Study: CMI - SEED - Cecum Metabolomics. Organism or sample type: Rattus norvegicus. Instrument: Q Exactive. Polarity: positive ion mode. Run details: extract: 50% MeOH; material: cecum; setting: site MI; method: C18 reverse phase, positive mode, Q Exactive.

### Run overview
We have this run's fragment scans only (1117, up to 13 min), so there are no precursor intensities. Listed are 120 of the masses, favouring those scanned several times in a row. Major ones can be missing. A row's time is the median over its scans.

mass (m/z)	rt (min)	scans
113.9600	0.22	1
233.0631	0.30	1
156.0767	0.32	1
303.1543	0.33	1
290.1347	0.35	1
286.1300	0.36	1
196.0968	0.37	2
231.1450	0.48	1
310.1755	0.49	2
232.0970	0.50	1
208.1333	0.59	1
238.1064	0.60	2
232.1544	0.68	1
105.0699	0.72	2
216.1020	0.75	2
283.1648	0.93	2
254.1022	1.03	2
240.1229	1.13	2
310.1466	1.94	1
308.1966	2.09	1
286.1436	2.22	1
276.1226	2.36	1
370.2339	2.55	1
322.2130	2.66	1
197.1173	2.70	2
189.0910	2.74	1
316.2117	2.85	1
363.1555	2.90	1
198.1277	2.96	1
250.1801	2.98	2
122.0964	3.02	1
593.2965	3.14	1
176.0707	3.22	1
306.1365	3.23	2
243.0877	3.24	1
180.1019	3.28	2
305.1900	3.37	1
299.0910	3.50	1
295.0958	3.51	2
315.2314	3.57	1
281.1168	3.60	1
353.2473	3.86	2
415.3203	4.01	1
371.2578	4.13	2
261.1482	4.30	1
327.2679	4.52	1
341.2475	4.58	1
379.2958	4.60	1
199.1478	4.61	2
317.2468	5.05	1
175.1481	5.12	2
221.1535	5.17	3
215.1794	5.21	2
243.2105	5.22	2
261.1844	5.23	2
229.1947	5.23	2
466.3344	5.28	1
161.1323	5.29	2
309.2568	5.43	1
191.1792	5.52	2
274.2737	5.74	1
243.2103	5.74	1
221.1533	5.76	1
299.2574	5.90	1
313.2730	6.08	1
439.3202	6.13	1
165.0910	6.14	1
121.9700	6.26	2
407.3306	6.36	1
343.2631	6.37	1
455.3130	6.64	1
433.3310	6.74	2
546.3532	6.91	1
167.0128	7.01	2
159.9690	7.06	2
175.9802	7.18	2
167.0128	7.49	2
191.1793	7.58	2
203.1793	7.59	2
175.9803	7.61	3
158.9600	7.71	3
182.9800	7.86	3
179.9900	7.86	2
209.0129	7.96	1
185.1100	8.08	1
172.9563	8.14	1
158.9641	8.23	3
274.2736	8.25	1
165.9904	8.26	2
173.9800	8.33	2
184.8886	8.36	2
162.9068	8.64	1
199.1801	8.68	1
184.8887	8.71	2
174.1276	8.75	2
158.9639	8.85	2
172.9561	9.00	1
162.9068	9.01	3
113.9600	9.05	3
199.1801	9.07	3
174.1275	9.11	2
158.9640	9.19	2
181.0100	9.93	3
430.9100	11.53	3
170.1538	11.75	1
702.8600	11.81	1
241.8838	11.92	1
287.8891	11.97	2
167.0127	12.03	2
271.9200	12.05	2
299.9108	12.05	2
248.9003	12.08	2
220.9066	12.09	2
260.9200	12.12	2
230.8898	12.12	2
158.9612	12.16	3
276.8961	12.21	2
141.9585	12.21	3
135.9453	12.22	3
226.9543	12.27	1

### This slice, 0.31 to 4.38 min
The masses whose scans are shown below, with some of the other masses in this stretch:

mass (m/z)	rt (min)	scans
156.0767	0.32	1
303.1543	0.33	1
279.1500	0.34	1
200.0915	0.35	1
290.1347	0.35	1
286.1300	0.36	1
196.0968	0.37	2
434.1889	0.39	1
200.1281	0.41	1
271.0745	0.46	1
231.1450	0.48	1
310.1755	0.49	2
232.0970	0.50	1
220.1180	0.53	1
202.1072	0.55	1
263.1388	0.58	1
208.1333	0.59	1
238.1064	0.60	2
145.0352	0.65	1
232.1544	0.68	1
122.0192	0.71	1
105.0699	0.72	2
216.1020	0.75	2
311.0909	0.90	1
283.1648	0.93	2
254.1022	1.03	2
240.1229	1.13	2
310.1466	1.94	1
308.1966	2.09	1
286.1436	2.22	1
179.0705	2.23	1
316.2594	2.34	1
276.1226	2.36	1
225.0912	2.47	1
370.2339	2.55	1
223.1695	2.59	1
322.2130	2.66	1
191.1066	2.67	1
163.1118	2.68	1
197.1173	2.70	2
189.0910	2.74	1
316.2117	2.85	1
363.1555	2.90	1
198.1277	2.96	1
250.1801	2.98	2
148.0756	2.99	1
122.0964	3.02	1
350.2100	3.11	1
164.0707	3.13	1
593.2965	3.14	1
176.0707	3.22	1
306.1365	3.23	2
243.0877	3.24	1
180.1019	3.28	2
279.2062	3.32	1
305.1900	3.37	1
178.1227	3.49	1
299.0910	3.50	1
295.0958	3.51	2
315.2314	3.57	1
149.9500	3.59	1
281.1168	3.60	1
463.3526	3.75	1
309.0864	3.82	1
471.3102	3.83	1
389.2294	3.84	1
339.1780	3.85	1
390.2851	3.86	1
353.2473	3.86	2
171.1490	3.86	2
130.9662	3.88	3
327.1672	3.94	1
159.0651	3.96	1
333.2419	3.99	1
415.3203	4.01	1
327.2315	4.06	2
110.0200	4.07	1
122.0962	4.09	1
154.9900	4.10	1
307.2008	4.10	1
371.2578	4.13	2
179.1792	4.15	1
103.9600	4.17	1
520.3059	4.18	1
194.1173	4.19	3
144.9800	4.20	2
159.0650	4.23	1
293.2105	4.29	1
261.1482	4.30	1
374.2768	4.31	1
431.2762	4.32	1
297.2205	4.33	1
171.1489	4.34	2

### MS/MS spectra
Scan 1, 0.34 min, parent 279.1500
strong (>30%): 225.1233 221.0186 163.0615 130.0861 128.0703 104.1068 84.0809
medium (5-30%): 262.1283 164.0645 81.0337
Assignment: By mass alone: 130.0861 C6H12NO2+, 128.0703 C6H10NO2+, 104.1068 C5H14NO+, 84.0809 C5H10N+, 81.0337 C5H5O+. Possible markers: 104.1068 (choline), 84.0809 (lysine or pipecolate immonium). Formula: undetermined. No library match.

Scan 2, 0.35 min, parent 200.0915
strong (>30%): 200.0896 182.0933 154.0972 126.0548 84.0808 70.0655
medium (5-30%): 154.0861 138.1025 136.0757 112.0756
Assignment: Ion formula C9H14NO4+; adduct and structure open. Another ion of the same compound would help confirm this.

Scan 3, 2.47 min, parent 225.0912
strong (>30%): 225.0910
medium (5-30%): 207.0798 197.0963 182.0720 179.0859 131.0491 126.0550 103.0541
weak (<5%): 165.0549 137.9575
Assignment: Precursor loses H2O to 207.0798, CO to 197.0963, CH2O2 to 179.0859. By mass alone: 103.0541 C8H7+. Formula: undetermined. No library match.

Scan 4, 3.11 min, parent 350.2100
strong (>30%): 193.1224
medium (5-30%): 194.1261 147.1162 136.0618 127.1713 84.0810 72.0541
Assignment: By mass alone: 136.0618 C5H6N5+, 84.0810 C5H10N+. Candidate ion formulas, none certain: C23H28NO2+ 0.13. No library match.

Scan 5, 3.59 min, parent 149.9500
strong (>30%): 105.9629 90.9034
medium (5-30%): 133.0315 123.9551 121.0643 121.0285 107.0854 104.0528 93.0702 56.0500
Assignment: Formula: undetermined. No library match.

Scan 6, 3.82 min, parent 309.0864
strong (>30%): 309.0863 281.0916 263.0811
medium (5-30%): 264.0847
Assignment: Likely Flazin, O=C(O)c1cc2c([nH]c3ccccc32)c(-c2ccc(CO)o2)n1 (C17H12N2O4, [M+H]+). Estimated probability 0.75.
Peak formulas, by exact mass:
  m/z 263.0811 C16H11N2O2+ loss of CH2O2
  m/z 281.0916 C16H13N2O3+ loss of CO
  m/z 309.0863 C17H13N2O4+ precursor
Chance of each structure for C17H12N2O4 [M+H]+:
  Flazin, O=C(O)c1cc2c([nH]c3ccccc32)c(-c2ccc(CO)o2)n1, p=0.75
  not listed, p=0.25

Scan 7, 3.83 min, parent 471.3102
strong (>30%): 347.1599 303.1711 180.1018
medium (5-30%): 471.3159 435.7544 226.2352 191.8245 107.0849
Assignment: Tentative composition C29H43O5+. Another ion of the same compound would help confirm this. Much of the strong signal is not assigned to this ion.

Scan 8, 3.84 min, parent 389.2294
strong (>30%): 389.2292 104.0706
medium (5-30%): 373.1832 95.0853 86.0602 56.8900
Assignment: Tentative composition C21H34NaO5+. A better scan would help confirm this. Much of the strong signal is not assigned to this ion.

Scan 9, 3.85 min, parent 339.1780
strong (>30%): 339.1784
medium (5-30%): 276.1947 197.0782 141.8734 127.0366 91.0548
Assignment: Tentative composition C16H28NaO6+.

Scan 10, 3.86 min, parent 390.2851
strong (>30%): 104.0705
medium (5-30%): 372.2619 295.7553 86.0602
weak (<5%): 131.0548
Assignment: Tentative composition C20H40NO6+. Estimated probability 0.83.
Peak formulas, by exact mass:
  m/z 86.0602 C4H8NO+
  m/z 104.0705 C4H10NO2+

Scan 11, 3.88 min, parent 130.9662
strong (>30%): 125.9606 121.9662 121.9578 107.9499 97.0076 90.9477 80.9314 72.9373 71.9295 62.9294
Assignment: Likely inorganic or metal-containing ion. Estimated probability 0.80.

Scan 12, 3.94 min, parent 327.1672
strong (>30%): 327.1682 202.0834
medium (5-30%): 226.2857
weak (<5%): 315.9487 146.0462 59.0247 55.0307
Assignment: Ion C17H24N2NaO3+, likely [M+Na]+ of C17H24N2O3; structure open. Estimated probability 0.70.
Peak formulas, by exact mass:
  m/z 202.0834 C10H13NNaO2+ loss of C7H11NO
  m/z 327.1682 C17H24N2NaO3+ precursor

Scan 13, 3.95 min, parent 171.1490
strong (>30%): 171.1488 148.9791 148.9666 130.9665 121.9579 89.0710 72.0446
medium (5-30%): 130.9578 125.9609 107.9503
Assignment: Ion C9H19N2O+, likely [M+H]+ of C9H18N2O; structure open.

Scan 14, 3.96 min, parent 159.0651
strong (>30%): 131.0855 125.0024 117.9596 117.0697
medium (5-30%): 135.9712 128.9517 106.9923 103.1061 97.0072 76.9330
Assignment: Tentative composition C7H11O4+. A better scan would help confirm this.

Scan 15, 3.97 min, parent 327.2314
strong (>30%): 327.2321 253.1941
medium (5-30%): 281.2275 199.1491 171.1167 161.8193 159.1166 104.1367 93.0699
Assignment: Tentatively Testosterone propionate, CCC(=O)OC1CCC2C3CCC4=CC(=O)CCC4(C)C3CCC12C (C22H32O3, [M+H-H2O]+). Estimated probability 0.57.
Peak formulas, by exact mass:
  m/z 93.0699 C7H9+
  m/z 159.1166 C12H15+ loss of C10H16O2
  m/z 171.1167 C13H15+ loss of C9H16O2
  m/z 253.1941 C19H25+ loss of C3H6O2
  m/z 327.2321 C22H31O2+ precursor
Chance of each structure:
  Testosterone propionate, CCC(=O)OC1CCC2C3CCC4=CC(=O)CCC4(C)C3CCC12C as [M+H-H2O]+, p=0.57
  CCOC(=O)C1(C)C(O)CCC2(C)C3CCC4(C)CC3(CCC21)CC4=O as [M+H-2H2O]+, p=0.03
  not listed, p=0.40

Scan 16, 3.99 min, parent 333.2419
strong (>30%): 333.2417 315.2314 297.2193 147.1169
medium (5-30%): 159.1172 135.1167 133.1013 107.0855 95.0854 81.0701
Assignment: Ion C21H33O3+, likely [M+H]+ of C21H32O3; structure open. Estimated probability 0.87. Likely class: Steroids and steroid derivatives.
Peak formulas, by exact mass:
  m/z 81.0701 C6H9+
  m/z 95.0854 C7H11+
  m/z 107.0855 C8H11+
  m/z 133.1013 C10H13+
  m/z 135.1167 C10H15+ loss of C11H18O3
  m/z 147.1169 C11H15+ loss of C10H18O3
  m/z 159.1172 C12H15+ loss of C9H18O3
  m/z 315.2314 C21H31O2+ loss of H2O
  m/z 333.2417 C21H33O3+ precursor

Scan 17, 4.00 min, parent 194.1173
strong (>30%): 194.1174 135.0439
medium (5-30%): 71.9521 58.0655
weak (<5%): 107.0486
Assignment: Tentatively (4-carboxyphenyl)methyl-trimethylazanium, C[N+](C)(C)Cc1ccc(C(=O)O)cc1 (C11H16NO2, [M]+). Estimated probability 0.58.
Peak formulas, by exact mass:
  m/z 58.0655 C3H8N+ loss of C8H8O2
  m/z 107.0486 C7H7O+ loss of C4H9NO
  m/z 135.0439 C8H7O2+ loss of C3H9N
  m/z 194.1174 C11H16NO2+ precursor
Chance of each structure for C11H16NO2 [M]+:
  (4-carboxyphenyl)methyl-trimethylazanium, C[N+](C)(C)Cc1ccc(C(=O)O)cc1, p=0.58
  (3-carboxyphenyl)methyl-trimethylazanium, C[N+](C)(C)Cc1cccc(C(=O)O)c1, p=0.06
  not listed, p=0.36

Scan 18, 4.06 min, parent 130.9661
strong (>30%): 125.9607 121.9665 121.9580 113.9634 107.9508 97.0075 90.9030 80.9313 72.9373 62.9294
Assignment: Likely inorganic or metal-containing ion. Estimated probability 0.80.

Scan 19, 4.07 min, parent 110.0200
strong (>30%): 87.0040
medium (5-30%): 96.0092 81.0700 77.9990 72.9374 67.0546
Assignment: Formula: undetermined. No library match.

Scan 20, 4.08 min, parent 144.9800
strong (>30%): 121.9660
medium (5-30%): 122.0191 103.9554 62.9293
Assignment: Likely inorganic or metal-containing ion. Estimated probability 0.80.

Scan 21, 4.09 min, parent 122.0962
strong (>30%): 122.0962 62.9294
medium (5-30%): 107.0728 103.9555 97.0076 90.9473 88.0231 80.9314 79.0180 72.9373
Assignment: Ion formula C8H12N+; adduct and structure open. A better scan would help confirm this.

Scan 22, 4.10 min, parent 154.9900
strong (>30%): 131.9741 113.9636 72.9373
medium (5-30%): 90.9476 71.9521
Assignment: Likely inorganic or metal-containing ion. Estimated probability 0.80.

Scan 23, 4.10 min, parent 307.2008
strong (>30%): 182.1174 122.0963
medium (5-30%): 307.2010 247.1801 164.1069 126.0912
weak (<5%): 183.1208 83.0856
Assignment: Tentative composition C17H27N2O3+. Estimated probability 0.51.
Peak formulas, by exact mass:
  m/z 83.0856 C6H11+
  m/z 122.0963 C8H12N+ loss of C9H15NO3
  m/z 126.0912 C7H12NO+ loss of C10H15NO2
  m/z 164.1069 C10H14NO+ loss of C7H13NO2
  m/z 182.1174 C10H16NO2+ loss of C7H11NO
  m/z 247.1801 C15H23N2O+ loss of C2H4O2
  m/z 307.2010 C17H27N2O3+ precursor

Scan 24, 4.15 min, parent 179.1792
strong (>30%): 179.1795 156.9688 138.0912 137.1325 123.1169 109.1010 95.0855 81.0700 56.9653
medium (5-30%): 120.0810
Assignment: Precursor loses C3H6 to 137.1325, C4H8 to 123.1169. By mass alone: 137.1325 C10H17+, 123.1169 C9H15+, 109.1010 C8H13+, 95.0855 C7H11+, 81.0700 C6H9+. Candidate ion formulas, none certain: C13H23+ 0.39. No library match.

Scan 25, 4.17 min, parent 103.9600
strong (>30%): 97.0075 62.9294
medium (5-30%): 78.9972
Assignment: Likely inorganic or metal-containing ion. Estimated probability 0.80.

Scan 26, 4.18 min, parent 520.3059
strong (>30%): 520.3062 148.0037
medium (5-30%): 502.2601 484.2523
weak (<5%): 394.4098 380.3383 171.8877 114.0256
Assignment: Tentative composition C27H47NNaO5S+. Estimated probability 0.51.
Chance of each structure for C27H47NO5S [M+Na]+:
  CC1CCC2(C)C(C1)CC(O)C1C2CCC2(C)C(C(C)CCC(=O)NCCS(=O)(=O)O)CCC12, p=0.07
  CC(CCC(=O)NCCS(=O)(=O)O)C1CCC2C3CC(C)C4CC(O)CCC4(C)C3CCC12C, p=0.03
  not listed, p=0.90

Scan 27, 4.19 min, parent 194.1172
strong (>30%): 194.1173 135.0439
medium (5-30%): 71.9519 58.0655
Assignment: Tentatively (4-carboxyphenyl)methyl-trimethylazanium, C[N+](C)(C)Cc1ccc(C(=O)O)cc1 (C11H16NO2, [M]+). Estimated probability 0.57.
Peak formulas, by exact mass:
  m/z 58.0655 C3H8N+ loss of C8H8O2
  m/z 135.0439 C8H7O2+ loss of C3H9N
  m/z 194.1173 C11H16NO2+ precursor
Chance of each structure for C11H16NO2 [M]+:
  (4-carboxyphenyl)methyl-trimethylazanium, C[N+](C)(C)Cc1ccc(C(=O)O)cc1, p=0.57
  (3-carboxyphenyl)methyl-trimethylazanium, C[N+](C)(C)Cc1cccc(C(=O)O)c1, p=0.06
  not listed, p=0.37

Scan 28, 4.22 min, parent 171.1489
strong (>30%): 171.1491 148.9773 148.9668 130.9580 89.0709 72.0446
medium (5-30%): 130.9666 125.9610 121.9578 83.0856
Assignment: Ion C9H19N2O+, likely [M+H]+ of C9H18N2O; structure open.

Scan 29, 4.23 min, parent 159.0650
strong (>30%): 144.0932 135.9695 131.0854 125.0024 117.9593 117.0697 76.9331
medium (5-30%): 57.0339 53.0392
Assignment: Tentative composition C7H11O4+. A better scan would help confirm this.

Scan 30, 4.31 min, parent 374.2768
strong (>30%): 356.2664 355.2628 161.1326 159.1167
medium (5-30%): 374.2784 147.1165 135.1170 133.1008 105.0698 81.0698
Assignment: Ion formula C24H37O3+; adduct and structure open. The selected precursor is its M+1 isotope peak. Estimated probability 0.98.

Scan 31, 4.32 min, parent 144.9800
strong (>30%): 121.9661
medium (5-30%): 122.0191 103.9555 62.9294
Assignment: Likely inorganic or metal-containing ion. Estimated probability 0.80.

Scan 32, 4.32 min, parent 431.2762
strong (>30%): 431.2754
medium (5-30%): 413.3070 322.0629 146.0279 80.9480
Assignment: Tentative composition C24H40NaO5+. A better scan would help confirm this.

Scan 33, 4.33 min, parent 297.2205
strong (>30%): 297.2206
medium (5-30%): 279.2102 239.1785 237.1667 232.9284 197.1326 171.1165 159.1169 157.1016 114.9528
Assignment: Tentative composition C21H29O+. Estimated probability 0.66.
Peak formulas, by exact mass:
  m/z 157.1016 C12H13+ loss of C9H16O
  m/z 159.1169 C12H15+ loss of C9H14O
  m/z 171.1165 C13H15+ loss of C8H14O
  m/z 197.1326 C15H17+ loss of C6H12O
  m/z 239.1785 C18H23+ loss of C3H6O
  m/z 279.2102 C21H27+ loss of H2O
  m/z 297.2206 C21H29O+ precursor
Chance of each structure for C21H28O [M+H]+:
  C=C1C=C2CCC3C(C(=C)CC4(CC)C(=O)CCC34)C2CC1, p=0.08
  C=C1C=C2C=CC3C4CCC(=O)C4(C)CCC3C2(CC)CC1, p=0.06
  C=CC12CCC3C=C1CCC1C4CCC(=O)C4(C)CC(C3)C12, p=0.05
  not listed, p=0.81

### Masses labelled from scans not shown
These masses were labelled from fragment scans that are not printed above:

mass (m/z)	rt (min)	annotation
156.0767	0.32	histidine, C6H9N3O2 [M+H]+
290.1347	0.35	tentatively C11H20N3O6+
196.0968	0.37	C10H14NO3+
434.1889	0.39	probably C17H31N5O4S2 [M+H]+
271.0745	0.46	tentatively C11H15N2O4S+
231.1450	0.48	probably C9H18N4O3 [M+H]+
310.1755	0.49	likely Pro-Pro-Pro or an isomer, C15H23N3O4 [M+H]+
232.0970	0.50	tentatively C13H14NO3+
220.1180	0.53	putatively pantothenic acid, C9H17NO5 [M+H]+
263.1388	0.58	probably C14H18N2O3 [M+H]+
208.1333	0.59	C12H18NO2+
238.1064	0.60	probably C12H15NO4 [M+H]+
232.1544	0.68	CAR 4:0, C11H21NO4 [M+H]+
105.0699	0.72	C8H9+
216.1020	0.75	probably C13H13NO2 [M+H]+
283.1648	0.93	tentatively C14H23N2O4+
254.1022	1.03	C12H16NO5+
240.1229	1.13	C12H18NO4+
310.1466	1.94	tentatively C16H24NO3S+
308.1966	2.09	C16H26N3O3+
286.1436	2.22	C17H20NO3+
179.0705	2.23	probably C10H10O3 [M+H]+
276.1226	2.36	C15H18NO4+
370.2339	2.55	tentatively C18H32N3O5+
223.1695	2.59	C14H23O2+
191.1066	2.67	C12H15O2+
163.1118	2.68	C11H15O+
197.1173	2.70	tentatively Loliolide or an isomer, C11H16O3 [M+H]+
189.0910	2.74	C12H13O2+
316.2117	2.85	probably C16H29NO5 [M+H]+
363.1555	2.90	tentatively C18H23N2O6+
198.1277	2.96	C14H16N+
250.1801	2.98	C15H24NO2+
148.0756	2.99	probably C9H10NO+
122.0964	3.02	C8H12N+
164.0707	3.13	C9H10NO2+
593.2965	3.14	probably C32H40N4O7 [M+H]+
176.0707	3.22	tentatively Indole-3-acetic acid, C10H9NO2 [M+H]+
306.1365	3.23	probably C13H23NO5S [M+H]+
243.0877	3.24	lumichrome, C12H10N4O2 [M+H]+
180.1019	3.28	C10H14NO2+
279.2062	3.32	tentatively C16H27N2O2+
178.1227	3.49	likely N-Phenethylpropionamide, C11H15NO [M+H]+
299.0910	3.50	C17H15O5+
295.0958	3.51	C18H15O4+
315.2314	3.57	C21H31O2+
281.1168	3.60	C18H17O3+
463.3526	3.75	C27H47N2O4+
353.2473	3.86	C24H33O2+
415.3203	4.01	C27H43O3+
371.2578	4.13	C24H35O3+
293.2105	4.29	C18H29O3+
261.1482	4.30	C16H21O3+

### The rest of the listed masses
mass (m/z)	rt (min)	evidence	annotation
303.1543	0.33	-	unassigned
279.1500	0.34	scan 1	unassigned
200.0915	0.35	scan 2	probably C9H14NO4+
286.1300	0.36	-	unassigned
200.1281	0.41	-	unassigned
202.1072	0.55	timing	probably [M+H-H2O]+ of the molecule that gives 220.1180 (putatively pantothenic acid)
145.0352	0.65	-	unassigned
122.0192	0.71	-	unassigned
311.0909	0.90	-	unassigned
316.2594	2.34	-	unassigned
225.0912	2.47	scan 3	unassigned
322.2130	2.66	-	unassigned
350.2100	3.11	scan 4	unassigned
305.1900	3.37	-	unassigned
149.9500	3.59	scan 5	unassigned
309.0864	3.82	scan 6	likely Flazin, C17H12N2O4 [M+H]+
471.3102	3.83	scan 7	tentatively C29H43O5+ (the spectrum may be mixed)
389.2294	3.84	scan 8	tentatively C21H34NaO5+ (the spectrum may be mixed)
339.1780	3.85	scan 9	tentatively C16H28NaO6+
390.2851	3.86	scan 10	tentatively C20H40NO6+
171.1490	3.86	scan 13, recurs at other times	probably C9H18N2O [M+H]+ (perhaps background, or a peak's tail)
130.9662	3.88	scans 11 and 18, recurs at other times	probably an inorganic or metal-containing ion (perhaps background, or a peak's tail)
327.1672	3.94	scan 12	probably C17H24N2O3 [M+Na]+
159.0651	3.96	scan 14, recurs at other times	tentatively C7H11O4+ (perhaps background, or a peak's tail)
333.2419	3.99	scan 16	probably C21H32O3 [M+H]+
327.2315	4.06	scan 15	tentatively Testosterone propionate, C22H32O3 [M+H-H2O]+
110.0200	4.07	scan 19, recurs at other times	unassigned (perhaps background, or a peak's tail)
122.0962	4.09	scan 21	probably C8H12N+
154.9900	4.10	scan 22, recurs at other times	probably an inorganic or metal-containing ion (perhaps background, or a peak's tail)
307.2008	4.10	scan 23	tentatively C17H27N2O3+
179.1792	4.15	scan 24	unassigned
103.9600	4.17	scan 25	probably an inorganic or metal-containing ion
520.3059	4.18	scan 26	tentatively C27H47NNaO5S+
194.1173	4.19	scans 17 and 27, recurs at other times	tentatively (4-carboxyphenyl)methyl-trimethylazanium, C11H16NO2 [M]+, usually a lab contaminant (perhaps background, or a peak's tail)
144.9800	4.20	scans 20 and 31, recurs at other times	probably an inorganic or metal-containing ion (perhaps background, or a peak's tail)
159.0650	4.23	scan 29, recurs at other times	tentatively C7H11O4+ (perhaps background, or a peak's tail)
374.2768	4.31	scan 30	perhaps an isotope peak of C24H37O3+
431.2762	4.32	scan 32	tentatively C24H40NaO5+
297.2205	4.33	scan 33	tentatively C21H29O+
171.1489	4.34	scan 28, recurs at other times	probably C9H18N2O [M+H]+ (perhaps background, or a peak's tail)

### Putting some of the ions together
- At 0.53 min, 2 masses probably come from one molecule, putatively pantothenic acid (C9H17NO5): 220.1180 [M+H]+ and 202.1072 [M+H-H2O]+.